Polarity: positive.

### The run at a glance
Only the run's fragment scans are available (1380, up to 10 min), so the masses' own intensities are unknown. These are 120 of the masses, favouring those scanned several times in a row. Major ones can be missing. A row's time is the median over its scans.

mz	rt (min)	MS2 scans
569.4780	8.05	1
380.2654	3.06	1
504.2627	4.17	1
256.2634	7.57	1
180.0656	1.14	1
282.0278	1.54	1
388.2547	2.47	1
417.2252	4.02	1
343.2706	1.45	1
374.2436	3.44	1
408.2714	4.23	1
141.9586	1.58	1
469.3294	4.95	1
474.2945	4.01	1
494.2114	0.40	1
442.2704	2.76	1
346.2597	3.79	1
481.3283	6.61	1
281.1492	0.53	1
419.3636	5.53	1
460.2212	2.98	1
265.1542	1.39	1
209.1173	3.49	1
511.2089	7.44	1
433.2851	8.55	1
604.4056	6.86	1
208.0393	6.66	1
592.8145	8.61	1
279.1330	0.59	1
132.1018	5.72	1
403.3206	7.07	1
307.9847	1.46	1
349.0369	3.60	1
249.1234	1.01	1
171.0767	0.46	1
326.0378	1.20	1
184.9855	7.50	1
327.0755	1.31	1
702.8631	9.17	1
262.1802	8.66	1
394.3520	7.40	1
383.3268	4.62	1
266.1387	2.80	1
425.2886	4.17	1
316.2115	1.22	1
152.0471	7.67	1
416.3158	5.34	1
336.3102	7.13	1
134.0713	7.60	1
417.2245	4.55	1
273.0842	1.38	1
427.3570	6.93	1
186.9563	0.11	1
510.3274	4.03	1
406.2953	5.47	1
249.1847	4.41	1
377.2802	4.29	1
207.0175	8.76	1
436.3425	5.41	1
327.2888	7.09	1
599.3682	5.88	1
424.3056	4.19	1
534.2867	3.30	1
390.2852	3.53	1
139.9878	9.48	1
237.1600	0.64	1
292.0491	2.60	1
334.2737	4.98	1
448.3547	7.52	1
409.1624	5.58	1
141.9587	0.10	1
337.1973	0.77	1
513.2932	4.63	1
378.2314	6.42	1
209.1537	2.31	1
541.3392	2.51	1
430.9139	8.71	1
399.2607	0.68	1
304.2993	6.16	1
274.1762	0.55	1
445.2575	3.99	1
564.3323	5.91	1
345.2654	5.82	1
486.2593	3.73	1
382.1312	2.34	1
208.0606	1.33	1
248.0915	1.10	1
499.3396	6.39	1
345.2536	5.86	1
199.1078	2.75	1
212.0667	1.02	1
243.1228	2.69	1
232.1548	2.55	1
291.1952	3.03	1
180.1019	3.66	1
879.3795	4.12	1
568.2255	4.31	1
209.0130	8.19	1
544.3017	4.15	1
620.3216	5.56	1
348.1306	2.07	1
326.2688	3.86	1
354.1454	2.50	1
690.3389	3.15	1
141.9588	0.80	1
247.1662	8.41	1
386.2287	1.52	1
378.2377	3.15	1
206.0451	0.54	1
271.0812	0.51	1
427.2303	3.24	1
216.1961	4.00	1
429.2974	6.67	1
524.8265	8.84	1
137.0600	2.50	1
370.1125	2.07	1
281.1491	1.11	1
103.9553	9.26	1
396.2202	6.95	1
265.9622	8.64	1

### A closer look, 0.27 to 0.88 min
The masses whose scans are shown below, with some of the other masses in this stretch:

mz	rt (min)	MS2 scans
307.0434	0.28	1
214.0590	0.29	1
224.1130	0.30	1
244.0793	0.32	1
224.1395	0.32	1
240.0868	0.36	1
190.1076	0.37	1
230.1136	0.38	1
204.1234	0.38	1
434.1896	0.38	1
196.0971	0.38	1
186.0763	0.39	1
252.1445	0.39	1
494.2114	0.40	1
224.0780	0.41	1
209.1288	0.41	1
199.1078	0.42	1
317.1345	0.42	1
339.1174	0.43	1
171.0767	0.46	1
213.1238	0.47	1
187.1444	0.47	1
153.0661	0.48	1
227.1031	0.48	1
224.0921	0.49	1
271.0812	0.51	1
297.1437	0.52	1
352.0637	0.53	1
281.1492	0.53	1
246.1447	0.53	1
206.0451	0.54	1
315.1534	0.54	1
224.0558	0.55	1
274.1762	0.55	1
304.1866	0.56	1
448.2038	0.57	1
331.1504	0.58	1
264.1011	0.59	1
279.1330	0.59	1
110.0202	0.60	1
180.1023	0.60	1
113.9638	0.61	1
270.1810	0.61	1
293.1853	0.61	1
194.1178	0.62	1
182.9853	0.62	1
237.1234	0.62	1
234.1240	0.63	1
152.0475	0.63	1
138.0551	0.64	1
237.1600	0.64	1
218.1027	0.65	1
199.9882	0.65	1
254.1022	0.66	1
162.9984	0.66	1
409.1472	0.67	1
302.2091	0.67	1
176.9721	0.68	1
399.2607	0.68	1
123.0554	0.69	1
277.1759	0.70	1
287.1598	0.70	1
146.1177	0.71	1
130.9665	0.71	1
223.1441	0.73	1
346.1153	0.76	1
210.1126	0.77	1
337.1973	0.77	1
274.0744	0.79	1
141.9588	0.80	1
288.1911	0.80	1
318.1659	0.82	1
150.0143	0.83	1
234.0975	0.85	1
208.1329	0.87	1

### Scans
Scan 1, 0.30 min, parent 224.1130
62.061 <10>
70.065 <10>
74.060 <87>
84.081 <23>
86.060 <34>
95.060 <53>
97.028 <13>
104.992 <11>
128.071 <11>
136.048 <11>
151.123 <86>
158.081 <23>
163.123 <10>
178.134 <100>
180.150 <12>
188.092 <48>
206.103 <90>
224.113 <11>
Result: Likely formula C8H17NO6 ([M+H]+, ion C8H18NO6+). Estimated probability 0.95. Likely class: Organooxygen compounds.
Structure candidates for C8H17NO6 [M+H]+, most likely first:
- O=CC(NCCO)C(O)C(O)C(O)CO (in silico): 0.09
- 3-(2-hydroxyethylamino)-6-(hydroxymethyl)oxane-2,4,5-triol, OCCNC1C(O)OC(CO)C(O)C1O: 0.03
- other: 0.88
Peak assignments:
- m/z 62.061 C2H8NO+ (loss of C6H10O5)
- m/z 70.065 C4H8N+ (loss of C4H10O6)
- m/z 74.060 C3H8NO+ (loss of C5H10O5)
- m/z 84.081 C5H10N+ (loss of C3H8O6)
- m/z 86.060 C4H8NO+ (loss of C4H10O5)
- m/z 97.028 C5H5O2+
- m/z 128.071 C6H10NO2+
- m/z 158.081 C7H12NO3+
- m/z 188.092 C8H14NO4+ (loss of 2 H2O)
- m/z 206.103 C8H16NO5+ (loss of H2O)
- m/z 224.113 C8H18NO6+ precursor

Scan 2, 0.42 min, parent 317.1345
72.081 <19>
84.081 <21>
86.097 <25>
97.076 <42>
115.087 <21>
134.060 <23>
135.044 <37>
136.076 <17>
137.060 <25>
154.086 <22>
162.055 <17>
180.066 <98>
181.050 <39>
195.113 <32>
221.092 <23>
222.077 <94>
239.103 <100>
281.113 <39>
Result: Likely formula C13H20N2O7 ([M+H]+, ion C13H21N2O7+). Estimated probability 0.93.
Structure candidates, most likely first:
- 5,7-Di-N-acetyl-legionaminic acid, CC(=O)NC(C(C)O)C1OC(O)(C(=O)O)CC(O)C1NC(C)=O as [M+H-H2O]+: 0.13
- CC(=O)NC(C(C)O)C1OC(C(=O)O)=CC(O)C1NC(C)=O as [M+H]+ (in silico): 0.10
- other: 0.77
Peak assignments:
- m/z 72.081 C4H10N+
- m/z 84.081 C5H10N+
- m/z 86.097 C5H12N+
- m/z 97.076 C5H9N2+
- m/z 115.087 C5H11N2O+
- m/z 134.060 C8H8NO+ (loss of C5H13NO6)
- m/z 135.044 C8H7O2+ (loss of C5H14N2O5)
- m/z 136.076 C8H10NO+ (loss of C5H11NO6)
- m/z 137.060 C8H9O2+ (loss of C5H12N2O5)
- m/z 154.086 C8H12NO2+ (loss of C5H9NO5)
- m/z 162.055 C9H8NO2+
- m/z 180.066 C9H10NO3+ (loss of C4H11NO4)
- m/z 181.050 C9H9O4+ (loss of C4H12N2O3)
- m/z 195.113 C10H15N2O2+ (loss of C3H6O5)
- m/z 221.092 C11H13N2O3+
- m/z 222.077 C11H12NO4+
- m/z 239.103 C11H15N2O4+ (loss of C2H6O3)
- m/z 281.113 C13H17N2O5+ (loss of 2 H2O)

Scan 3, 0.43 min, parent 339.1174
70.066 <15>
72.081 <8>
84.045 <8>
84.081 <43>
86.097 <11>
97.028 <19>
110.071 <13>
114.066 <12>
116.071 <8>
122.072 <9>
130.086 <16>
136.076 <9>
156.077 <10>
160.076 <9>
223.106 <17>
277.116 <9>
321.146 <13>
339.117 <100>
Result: Appears at about the same time as scan 2, and together they fit one molecule, C13H20N2O7, as [M+H]+ there and [M+Na]+ here. Without that clue: Ranked ion formulas (unconfirmed): C9H20N6O6P+, score 0.23. Small ions: 136.076 C8H10NO+, 116.071 C5H10NO2+, 110.071 C5H8N3+, 86.097 C5H12N+, 84.081 C5H10N+, 84.045 C4H6NO+, 72.081 C4H10N+, 70.066 C4H8N+.

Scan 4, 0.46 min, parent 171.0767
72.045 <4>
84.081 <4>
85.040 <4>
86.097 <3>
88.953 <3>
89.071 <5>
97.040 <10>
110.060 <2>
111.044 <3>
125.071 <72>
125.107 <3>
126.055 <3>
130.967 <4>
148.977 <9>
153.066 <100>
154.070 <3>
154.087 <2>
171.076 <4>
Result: Likely formula C7H10N2O3 ([M+H]+, ion C7H11N2O3+). Estimated probability 0.92.
Structure candidates for C7H10N2O3 [M+H]+, most likely first:
- 4-(2-oxo-1H-imidazol-3-yl)butanoic acid, O=C(O)CCCn1cc[nH]c1=O: 0.22
- other: 0.78
Peak assignments:
- m/z 72.045 C3H6NO+ (loss of C4H5NO2)
- m/z 85.040 C3H5N2O+ (loss of C4H6O2)
- m/z 89.071 C3H9N2O+ (loss of C4H2O2)
- m/z 97.040 C4H5N2O+ (loss of C3H6O2)
- m/z 125.071 C6H9N2O+ (loss of CH2O2)
- m/z 153.066 C7H9N2O2+ (loss of H2O)
- m/z 171.076 C7H11N2O3+ precursor

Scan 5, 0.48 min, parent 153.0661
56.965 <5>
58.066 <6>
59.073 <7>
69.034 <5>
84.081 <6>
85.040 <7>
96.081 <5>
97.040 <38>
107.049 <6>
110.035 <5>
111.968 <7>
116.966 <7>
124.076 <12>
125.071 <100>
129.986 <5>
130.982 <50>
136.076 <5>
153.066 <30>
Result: Appears at about the same time as scan 4, and together they fit one molecule, C7H10N2O3, as [M+H]+ there and [M+H-H2O]+ here. That would make the ion C7H9N2O2+.
Structure candidates for C7H10N2O3 [M+H-H2O]+, most likely first:
- 4-(2-oxo-1H-imidazol-3-yl)butanoic acid, O=C(O)CCCn1cc[nH]c1=O: 0.17
- other: 0.83
Peak assignments:
- m/z 69.034 C4H5O+ (loss of C3H4N2O)
- m/z 85.040 C3H5N2O+ (loss of C4H4O)
- m/z 97.040 C4H5N2O+ (loss of C3H4O)
- m/z 125.071 C6H9N2O+ (loss of CO)
- m/z 153.066 C7H9N2O2+ precursor

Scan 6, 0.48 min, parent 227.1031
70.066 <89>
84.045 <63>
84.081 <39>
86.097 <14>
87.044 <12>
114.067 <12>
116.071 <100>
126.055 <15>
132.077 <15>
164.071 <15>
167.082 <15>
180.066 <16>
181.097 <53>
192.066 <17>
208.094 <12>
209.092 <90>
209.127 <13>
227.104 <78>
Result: C10H14N2O4, [M+H]+: PyroGlu-Pro or an isomer (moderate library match). O=C1CCC(C(=O)N2CCCC2C(=O)O)N1.
Peak assignments:
- m/z 70.066 C4H8N+ (loss of C6H7NO4)
- m/z 84.045 C4H6NO+ (loss of C6H9NO3)
- m/z 84.081 C5H10N+ (loss of C5H5NO4)
- m/z 86.097 C5H12N+ (loss of C5H3NO4)
- m/z 116.071 C5H10NO2+ (loss of C5H5NO2)
- m/z 181.097 C9H13N2O2+ (loss of CH2O2)
- m/z 209.092 C10H13N2O3+ (loss of H2O)
- m/z 227.104 C10H15N2O4+ precursor

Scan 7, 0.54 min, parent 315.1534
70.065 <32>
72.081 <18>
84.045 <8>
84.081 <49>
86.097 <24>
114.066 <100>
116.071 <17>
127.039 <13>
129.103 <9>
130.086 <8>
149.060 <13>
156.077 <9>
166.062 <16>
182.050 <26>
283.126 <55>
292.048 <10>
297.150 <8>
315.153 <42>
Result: Small ions: 130.086 C6H12NO2+, 129.103 C6H13N2O+, 127.039 C6H7O3+, 116.071 C5H10NO2+, 114.066 C4H8N3O+, 86.097 C5H12N+, 84.081 C5H10N+, 84.045 C4H6NO+, 72.081 C4H10N+, 70.065 C4H8N+.

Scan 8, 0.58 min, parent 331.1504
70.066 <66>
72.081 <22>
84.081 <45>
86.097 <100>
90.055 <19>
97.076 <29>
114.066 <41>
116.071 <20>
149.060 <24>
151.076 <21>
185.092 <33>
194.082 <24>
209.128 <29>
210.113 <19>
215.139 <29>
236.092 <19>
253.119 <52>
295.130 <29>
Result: Tentative composition C14H23N2O7+. Estimated probability 0.70.
Peak assignments:
- m/z 70.066 C4H8N+
- m/z 72.081 C4H10N+
- m/z 84.081 C5H10N+
- m/z 86.097 C5H12N+
- m/z 90.055 C3H8NO2+
- m/z 97.076 C5H9N2+
- m/z 116.071 C5H10NO2+
- m/z 149.060 C9H9O2+ (loss of C5H14N2O5)
- m/z 151.076 C9H11O2+ (loss of C5H12N2O5)
- m/z 185.092 C8H13N2O3+ (loss of C6H10O4)
- m/z 194.082 C10H12NO3+ (loss of C4H11NO4)
- m/z 209.128 C11H17N2O2+ (loss of C3H6O5)
- m/z 210.113 C11H16NO3+ (loss of C3H7NO4)
- m/z 215.139 C10H19N2O3+ (loss of C4H4O4)
- m/z 236.092 C12H14NO4+
- m/z 253.119 C12H17N2O4+ (loss of C2H6O3)
- m/z 295.130 C14H19N2O5+ (loss of 2 H2O)

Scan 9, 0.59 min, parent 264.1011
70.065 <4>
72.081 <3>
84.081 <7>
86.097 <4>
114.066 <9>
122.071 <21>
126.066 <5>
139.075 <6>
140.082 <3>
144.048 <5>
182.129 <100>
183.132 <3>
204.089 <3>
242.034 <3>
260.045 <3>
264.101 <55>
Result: Ranked ion formulas (unconfirmed): C9H18N3O4S+, score 0.67. The first would be C9H17N3O4S as [M+H]+. If C9H18N3O4S+: assigned ions: 182.129 C9H16N3O+, 144.048 C6H10NOS+, 126.066 C5H8N3O+, 122.071 C6H8N3+, 114.066 C4H8N3O+, 84.081 C5H10N+.

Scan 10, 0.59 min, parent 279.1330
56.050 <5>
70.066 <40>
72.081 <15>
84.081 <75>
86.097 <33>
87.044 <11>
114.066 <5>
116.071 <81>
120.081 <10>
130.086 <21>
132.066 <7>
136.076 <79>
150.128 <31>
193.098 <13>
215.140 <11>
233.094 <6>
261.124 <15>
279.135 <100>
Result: Likely formula C14H18N2O4 ([M+H]+, ion C14H19N2O4+). Estimated probability 0.92. Likely class: Carboxylic acids and derivatives.
Structure candidates for C14H18N2O4 [M+H]+, most likely first:
- tyrosyl-proline, NC(Cc1ccc(O)cc1)C(=O)N1CCCC1C(=O)O: 0.10
- other: 0.90
Peak assignments:
- m/z 56.050 C3H6N+
- m/z 70.066 C4H8N+
- m/z 72.081 C4H10N+
- m/z 84.081 C5H10N+ (loss of C9H9NO4)
- m/z 86.097 C5H12N+ (loss of C9H7NO4)
- m/z 87.044 C4H7O2+ (loss of C10H12N2O2)
- m/z 116.071 C5H10NO2+ (loss of C9H9NO2)
- m/z 120.081 C8H10N+ (loss of C6H9NO4)
- m/z 130.086 C6H12NO2+ (loss of C8H7NO2)
- m/z 132.066 C5H10NO3+ (loss of C9H9NO)
- m/z 136.076 C8H10NO+ (loss of C6H9NO3)
- m/z 150.128 C10H16N+ (loss of C4H3NO4)
- m/z 193.098 C10H13N2O2+ (loss of C4H6O2)
- m/z 261.124 C14H17N2O3+ (loss of H2O)
- m/z 279.135 C14H19N2O4+ precursor

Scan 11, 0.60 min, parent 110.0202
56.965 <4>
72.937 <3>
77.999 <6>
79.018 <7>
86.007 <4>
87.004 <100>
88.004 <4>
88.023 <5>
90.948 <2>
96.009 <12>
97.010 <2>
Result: Reads as inorganic or metal-containing ion. Estimated probability 0.81.

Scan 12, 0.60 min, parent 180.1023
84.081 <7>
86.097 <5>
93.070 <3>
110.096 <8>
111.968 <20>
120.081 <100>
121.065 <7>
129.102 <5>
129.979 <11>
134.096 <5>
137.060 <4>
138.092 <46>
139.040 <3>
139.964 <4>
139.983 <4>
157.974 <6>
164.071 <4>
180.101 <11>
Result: Tentatively Methyl l-phenylalaninate, COC(=O)C(N)Cc1ccccc1 (C10H13NO2, [M+H]+). Estimated probability 0.68.
Structure candidates for C10H13NO2 [M+H]+, most likely first:
- Methyl l-phenylalaninate, COC(=O)C(N)Cc1ccccc1: 0.68
- other: 0.32
Peak assignments:
- m/z 84.081 C5H10N+ (loss of C5H4O2)
- m/z 110.096 C7H12N+ (loss of C3H2O2)
- m/z 120.081 C8H10N+ (loss of C2H4O2)
- m/z 121.065 C8H9O+ (loss of C2H5NO)
- m/z 134.096 C9H12N+ (loss of CH2O2)
- m/z 137.060 C8H9O2+ (loss of C2H5N)
- m/z 138.092 C8H12NO+ (loss of C2H2O)
- m/z 180.101 C10H14NO2+ precursor

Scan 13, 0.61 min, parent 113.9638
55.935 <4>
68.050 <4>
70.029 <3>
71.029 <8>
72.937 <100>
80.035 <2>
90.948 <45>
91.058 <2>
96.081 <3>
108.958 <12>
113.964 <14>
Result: Reads as iron adduct ion (FeC2H4NO+). Estimated probability 0.97.

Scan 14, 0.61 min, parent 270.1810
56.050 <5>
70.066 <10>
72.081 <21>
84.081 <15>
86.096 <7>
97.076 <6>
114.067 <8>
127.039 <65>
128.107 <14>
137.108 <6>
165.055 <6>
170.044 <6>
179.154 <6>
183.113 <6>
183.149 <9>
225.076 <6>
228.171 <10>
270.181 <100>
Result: Neutral losses: C2H2O to 228.171. Small ions: 137.108 C8H13N2+, 128.107 C7H14NO+, 127.039 C6H7O3+, 97.076 C5H9N2+, 86.096 C5H12N+, 84.081 C5H10N+, 72.081 C4H10N+, 70.066 C4H8N+, 56.050 C3H6N+.

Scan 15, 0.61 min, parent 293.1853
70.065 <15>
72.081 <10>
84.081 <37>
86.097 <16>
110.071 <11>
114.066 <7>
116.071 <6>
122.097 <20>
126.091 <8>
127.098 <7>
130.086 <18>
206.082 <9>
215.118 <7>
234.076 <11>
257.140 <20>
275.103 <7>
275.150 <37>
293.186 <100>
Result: Small ions: 127.098 C5H11N4+, 126.091 C7H12NO+, 122.097 C8H12N+, 116.071 C5H10NO2+, 114.066 C4H8N3O+, 86.097 C5H12N+, 84.081 C5H10N+, 72.081 C4H10N+, 70.065 C4H8N+.

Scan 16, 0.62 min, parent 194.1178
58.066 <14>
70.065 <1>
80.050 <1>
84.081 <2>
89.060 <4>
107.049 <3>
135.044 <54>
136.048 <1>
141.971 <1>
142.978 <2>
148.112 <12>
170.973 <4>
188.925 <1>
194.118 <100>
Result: Tentatively (4-carboxyphenyl)methyl-trimethylazanium, C[N+](C)(C)Cc1ccc(C(=O)O)cc1 (C11H16NO2, [M]+). Estimated probability 0.55.
Structure candidates for C11H16NO2 [M]+, most likely first:
- (4-carboxyphenyl)methyl-trimethylazanium, C[N+](C)(C)Cc1ccc(C(=O)O)cc1: 0.55
- (3-carboxyphenyl)methyl-trimethylazanium, C[N+](C)(C)Cc1cccc(C(=O)O)c1: 0.06
- other: 0.39
Peak assignments:
- m/z 58.066 C3H8N+ (loss of C8H8O2)
- m/z 107.049 C7H7O+ (loss of C4H9NO)
- m/z 135.044 C8H7O2+ (loss of C3H9N)
- m/z 148.112 C10H14N+ (loss of CH2O2)
- m/z 194.118 C11H16NO2+ precursor

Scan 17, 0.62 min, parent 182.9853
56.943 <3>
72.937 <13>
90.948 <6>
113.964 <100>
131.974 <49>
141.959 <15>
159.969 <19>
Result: Reads as inorganic or metal-containing ion. Estimated probability 0.80.

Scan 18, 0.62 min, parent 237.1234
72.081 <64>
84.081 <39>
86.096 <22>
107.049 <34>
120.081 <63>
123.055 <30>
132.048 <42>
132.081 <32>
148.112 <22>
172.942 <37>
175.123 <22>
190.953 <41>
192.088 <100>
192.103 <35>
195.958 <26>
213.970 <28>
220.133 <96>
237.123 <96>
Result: Ion formula C12H17N2O3+; adduct and structure open. This scan alone may not settle the call. Estimated probability 0.93.
Peak assignments:
- m/z 72.081 C4H10N+ (loss of C8H7NO3)
- m/z 84.081 C5H10N+ (loss of C7H7NO3)
- m/z 86.096 C5H12N+ (loss of C7H5NO3)
- m/z 107.049 C7H7O+ (loss of C5H10N2O2)
- m/z 120.081 C8H10N+ (loss of C4H7NO3)
- m/z 123.055 C6H7N2O+ (loss of C6H10O2)
- m/z 132.081 C9H10N+ (loss of C3H7NO3)
- m/z 148.112 C10H14N+ (loss of C2H3NO3)
- m/z 175.123 C11H15N2+ (loss of CH2O3)
- m/z 192.103 C11H14NO2+ (loss of CH3NO)
- m/z 237.123 C12H17N2O3+ precursor

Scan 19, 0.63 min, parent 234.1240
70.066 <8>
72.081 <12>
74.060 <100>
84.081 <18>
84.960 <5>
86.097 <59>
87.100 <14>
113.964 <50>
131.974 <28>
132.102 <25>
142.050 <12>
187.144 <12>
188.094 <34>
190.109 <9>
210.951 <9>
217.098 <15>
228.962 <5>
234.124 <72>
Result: Tentative composition C12H16N3O2+. Estimated probability 0.50.
Peak assignments:
- m/z 70.066 C4H8N+ (loss of C8H8N2O2)
- m/z 72.081 C4H10N+ (loss of C8H6N2O2)
- m/z 74.060 C3H8NO+ (loss of C9H8N2O)
- m/z 84.081 C5H10N+ (loss of C7H6N2O2)
- m/z 86.097 C5H12N+ (loss of C7H4N2O2)
- m/z 217.098 C12H13N2O2+ (loss of NH3)
- m/z 234.124 C12H16N3O2+ precursor

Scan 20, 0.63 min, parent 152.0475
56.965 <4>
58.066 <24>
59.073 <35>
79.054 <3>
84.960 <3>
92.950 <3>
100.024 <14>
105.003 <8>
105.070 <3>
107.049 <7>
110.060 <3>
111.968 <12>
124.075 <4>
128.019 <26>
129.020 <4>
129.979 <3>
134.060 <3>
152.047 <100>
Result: Small ions: 79.054 C6H7+, 58.066 C3H8N+.

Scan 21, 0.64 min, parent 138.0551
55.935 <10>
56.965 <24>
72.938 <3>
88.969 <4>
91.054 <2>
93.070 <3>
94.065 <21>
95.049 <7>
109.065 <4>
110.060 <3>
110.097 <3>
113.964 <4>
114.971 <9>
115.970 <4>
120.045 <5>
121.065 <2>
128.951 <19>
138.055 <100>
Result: Ion formula C7H8NO2+; adduct and structure open.

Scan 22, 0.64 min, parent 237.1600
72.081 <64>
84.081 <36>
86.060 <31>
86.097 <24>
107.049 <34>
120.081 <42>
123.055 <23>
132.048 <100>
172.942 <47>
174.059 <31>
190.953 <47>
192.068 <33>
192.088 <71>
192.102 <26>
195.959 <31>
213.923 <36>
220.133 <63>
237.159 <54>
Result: Tentative composition C13H21N2O2+.

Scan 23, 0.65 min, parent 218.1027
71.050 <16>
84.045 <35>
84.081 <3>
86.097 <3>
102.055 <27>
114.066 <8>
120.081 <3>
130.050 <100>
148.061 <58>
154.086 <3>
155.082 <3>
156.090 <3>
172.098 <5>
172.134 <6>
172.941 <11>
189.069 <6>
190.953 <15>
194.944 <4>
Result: Tentatively 2-(butanoylamino)pentanedioic acid, CCCC(=O)NC(CCC(=O)O)C(=O)O (C9H15NO5, [M+H]+). Estimated probability 0.64. Likely class: Carboxylic acids and derivatives.
Structure candidates for C9H15NO5 [M+H]+, most likely first:
- 2-(butanoylamino)pentanedioic acid, CCCC(=O)NC(CCC(=O)O)C(=O)O: 0.64
- other: 0.36
Peak assignments:
- m/z 71.050 C4H7O+ (loss of C5H9NO4)
- m/z 84.045 C4H6NO+ (loss of C5H10O4)
- m/z 102.055 C4H8NO2+ (loss of C5H8O3)
- m/z 130.050 C5H8NO3+ (loss of C4H8O2)
- m/z 148.061 C5H10NO4+ (loss of C4H6O)
- m/z 172.098 C8H14NO3+ (loss of CH2O2)

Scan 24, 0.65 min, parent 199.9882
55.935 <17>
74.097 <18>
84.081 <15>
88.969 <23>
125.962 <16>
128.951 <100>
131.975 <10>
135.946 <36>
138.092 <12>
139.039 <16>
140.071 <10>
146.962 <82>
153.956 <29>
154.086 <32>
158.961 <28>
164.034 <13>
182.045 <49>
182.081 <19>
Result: Reads as inorganic or metal-containing ion. Estimated probability 0.80.

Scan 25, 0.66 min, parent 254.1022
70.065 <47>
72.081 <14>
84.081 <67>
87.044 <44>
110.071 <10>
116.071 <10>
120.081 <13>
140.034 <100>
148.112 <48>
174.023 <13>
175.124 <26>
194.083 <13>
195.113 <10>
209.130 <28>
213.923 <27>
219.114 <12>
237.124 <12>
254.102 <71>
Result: Likely formula C12H15NO5 ([M+H]+, ion C12H16NO5+). Estimated probability 0.93.
Peak assignments:
- m/z 70.065 C4H8N+ (loss of C8H8O5)
- m/z 72.081 C4H10N+ (loss of C8H6O5)
- m/z 84.081 C5H10N+ (loss of C7H6O5)
- m/z 87.044 C4H7O2+ (loss of C8H9NO3)
- m/z 116.071 C5H10NO2+ (loss of C7H6O3)
- m/z 120.081 C8H10N+ (loss of C4H6O5)
- m/z 140.034 C6H6NO3+ (loss of C6H10O2)
- m/z 148.112 C10H14N+ (loss of C2H2O5)
- m/z 254.102 C12H16NO5+ precursor

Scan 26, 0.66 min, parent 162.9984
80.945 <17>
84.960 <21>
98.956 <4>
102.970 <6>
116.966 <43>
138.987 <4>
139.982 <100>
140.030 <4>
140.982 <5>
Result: Reads as inorganic or metal-containing ion. Estimated probability 0.80.

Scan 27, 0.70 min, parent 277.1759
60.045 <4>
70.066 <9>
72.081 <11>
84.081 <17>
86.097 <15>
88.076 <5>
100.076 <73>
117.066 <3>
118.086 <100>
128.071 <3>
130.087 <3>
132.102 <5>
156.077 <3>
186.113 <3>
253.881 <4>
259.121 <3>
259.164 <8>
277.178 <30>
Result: Likely formula C12H24N2O5 ([M+H]+, ion C12H25N2O5+). Estimated probability 0.97. Likely class: Carboxylic acids and derivatives.
Peak assignments:
- m/z 70.066 C4H8N+
- m/z 72.081 C4H10N+
- m/z 84.081 C5H10N+ (loss of C7H15NO5)
- m/z 86.097 C5H12N+ (loss of C7H13NO5)
- m/z 88.076 C4H10NO+ (loss of C8H15NO4)
- m/z 100.076 C5H10NO+ (loss of C7H15NO4)
- m/z 118.086 C5H12NO2+ (loss of C7H13NO3)
- m/z 132.102 C6H14NO2+ (loss of C6H11NO3)
- m/z 259.164 C12H23N2O4+ (loss of H2O)
- m/z 277.178 C12H25N2O5+ precursor

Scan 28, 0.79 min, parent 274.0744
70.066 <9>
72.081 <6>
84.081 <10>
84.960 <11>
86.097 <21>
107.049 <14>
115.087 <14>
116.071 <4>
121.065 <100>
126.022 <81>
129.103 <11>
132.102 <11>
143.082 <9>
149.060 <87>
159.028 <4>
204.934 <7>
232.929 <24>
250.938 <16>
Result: Likely formula C11H15NO5S ([M+H]+, ion C11H16NO5S+). Estimated probability 0.99.
Structure candidates for C11H15NO5S [M+H]+, most likely first:
- O=C(CCc1cccc(O)c1)NCCS(=O)(=O)O (in silico): 0.19
- other: 0.81
Peak assignments:
- m/z 70.066 C4H8N+
- m/z 72.081 C4H10N+
- m/z 84.081 C5H10N+ (loss of C6H6O5S)
- m/z 86.097 C5H12N+ (loss of C6H4O5S)
- m/z 107.049 C7H7O+ (loss of C4H9NO4S)
- m/z 121.065 C8H9O+ (loss of C3H7NO4S)
- m/z 126.022 C2H8NO3S+ (loss of C9H8O2)
- m/z 149.060 C9H9O2+ (loss of C2H7NO3S)

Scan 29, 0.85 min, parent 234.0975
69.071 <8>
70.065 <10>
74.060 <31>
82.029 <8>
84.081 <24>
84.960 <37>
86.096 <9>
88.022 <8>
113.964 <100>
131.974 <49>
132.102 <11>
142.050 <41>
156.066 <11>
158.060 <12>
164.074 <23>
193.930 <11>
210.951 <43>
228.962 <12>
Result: Small ions: 156.066 C7H10NO3+, 142.050 C6H8NO3+, 132.102 C6H14NO2+, 86.096 C5H12N+, 84.081 C5H10N+, 82.029 C4H4NO+, 74.060 C3H8NO+, 70.065 C4H8N+, 69.071 C5H9+.

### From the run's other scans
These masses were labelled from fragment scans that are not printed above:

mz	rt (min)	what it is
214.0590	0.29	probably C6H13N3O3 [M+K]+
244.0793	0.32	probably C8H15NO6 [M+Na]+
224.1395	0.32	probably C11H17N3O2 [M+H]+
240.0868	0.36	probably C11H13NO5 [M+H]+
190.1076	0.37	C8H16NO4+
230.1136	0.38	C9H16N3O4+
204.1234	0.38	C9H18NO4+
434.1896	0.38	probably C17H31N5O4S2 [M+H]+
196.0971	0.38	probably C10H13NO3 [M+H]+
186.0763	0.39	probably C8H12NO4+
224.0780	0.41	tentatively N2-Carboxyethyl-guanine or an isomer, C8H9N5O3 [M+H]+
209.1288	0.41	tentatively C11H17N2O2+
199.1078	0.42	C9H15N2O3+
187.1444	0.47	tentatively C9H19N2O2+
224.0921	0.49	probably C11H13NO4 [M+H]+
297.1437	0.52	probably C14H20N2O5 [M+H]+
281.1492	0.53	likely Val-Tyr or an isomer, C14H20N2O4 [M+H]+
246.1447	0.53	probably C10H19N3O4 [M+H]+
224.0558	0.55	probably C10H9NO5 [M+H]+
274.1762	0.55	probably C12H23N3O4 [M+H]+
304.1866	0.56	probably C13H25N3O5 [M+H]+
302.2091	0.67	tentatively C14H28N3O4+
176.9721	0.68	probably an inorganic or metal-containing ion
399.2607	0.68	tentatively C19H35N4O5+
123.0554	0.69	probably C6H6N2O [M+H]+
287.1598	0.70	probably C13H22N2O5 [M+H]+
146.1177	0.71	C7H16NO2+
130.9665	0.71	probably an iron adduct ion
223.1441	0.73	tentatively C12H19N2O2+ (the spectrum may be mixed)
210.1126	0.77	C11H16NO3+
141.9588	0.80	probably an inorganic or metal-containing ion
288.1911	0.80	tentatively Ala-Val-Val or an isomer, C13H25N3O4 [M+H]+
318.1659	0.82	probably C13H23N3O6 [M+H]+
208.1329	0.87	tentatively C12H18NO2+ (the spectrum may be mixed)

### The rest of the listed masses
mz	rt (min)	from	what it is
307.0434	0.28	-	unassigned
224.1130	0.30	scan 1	probably C8H17NO6 [M+H]+
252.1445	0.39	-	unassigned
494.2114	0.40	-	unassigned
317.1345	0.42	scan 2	probably C13H20N2O7 [M+H]+
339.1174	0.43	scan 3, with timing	probably [M+Na]+ of the molecule that gives 317.1345 (C13H20N2O7)
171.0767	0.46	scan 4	probably C7H10N2O3 [M+H]+
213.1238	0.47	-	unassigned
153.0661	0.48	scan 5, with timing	probably [M+H-H2O]+ of the molecule that gives 171.0767 (C7H10N2O3)
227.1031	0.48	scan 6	tentatively PyroGlu-Pro or an isomer, C10H14N2O4 [M+H]+
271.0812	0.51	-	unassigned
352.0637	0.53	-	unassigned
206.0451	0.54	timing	probably [M+H-H2O]+ of the molecule that gives 224.0558 (C10H9NO5)
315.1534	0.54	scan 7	unassigned
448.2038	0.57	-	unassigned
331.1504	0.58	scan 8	tentatively C14H23N2O7+
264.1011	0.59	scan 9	unassigned
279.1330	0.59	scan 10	probably C14H18N2O4 [M+H]+
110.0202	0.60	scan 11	probably an inorganic or metal-containing ion
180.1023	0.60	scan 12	tentatively Methyl l-phenylalaninate, C10H13NO2 [M+H]+
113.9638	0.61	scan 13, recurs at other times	probably an iron adduct ion (perhaps background, or a peak's tail)
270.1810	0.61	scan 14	unassigned
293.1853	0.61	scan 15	unassigned
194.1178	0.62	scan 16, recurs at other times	tentatively (4-carboxyphenyl)methyl-trimethylazanium, C11H16NO2 [M]+, usually a lab contaminant (perhaps background, or a peak's tail)
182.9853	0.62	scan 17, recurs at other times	probably an inorganic or metal-containing ion (perhaps background, or a peak's tail)
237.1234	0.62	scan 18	probably C12H17N2O3+
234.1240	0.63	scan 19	tentatively C12H16N3O2+
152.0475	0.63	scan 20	unassigned
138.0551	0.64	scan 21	probably C7H8NO2+
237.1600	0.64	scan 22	tentatively C13H21N2O2+
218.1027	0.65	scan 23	tentatively 2-(butanoylamino)pentanedioic acid, C9H15NO5 [M+H]+
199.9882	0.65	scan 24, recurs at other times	probably an inorganic or metal-containing ion (perhaps background, or a peak's tail)
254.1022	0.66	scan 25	probably C12H15NO5 [M+H]+
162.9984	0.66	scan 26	probably an inorganic or metal-containing ion
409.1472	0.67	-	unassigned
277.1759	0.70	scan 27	probably C12H24N2O5 [M+H]+
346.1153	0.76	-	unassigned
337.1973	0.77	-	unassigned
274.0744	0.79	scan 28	probably C11H15NO5S [M+H]+
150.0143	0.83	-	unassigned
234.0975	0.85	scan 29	unassigned

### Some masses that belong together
- At 0.42 min, 2 masses probably come from one molecule, C13H20N2O7: 317.1345 [M+H]+ and 339.1174 [M+Na]+.
- At 0.46 min, 2 masses probably come from one molecule, C7H10N2O3: 171.0767 [M+H]+ and 153.0661 [M+H-H2O]+.
- At 0.55 min, 2 masses probably come from one molecule, C10H9NO5: 224.0558 [M+H]+ and 206.0451 [M+H-H2O]+.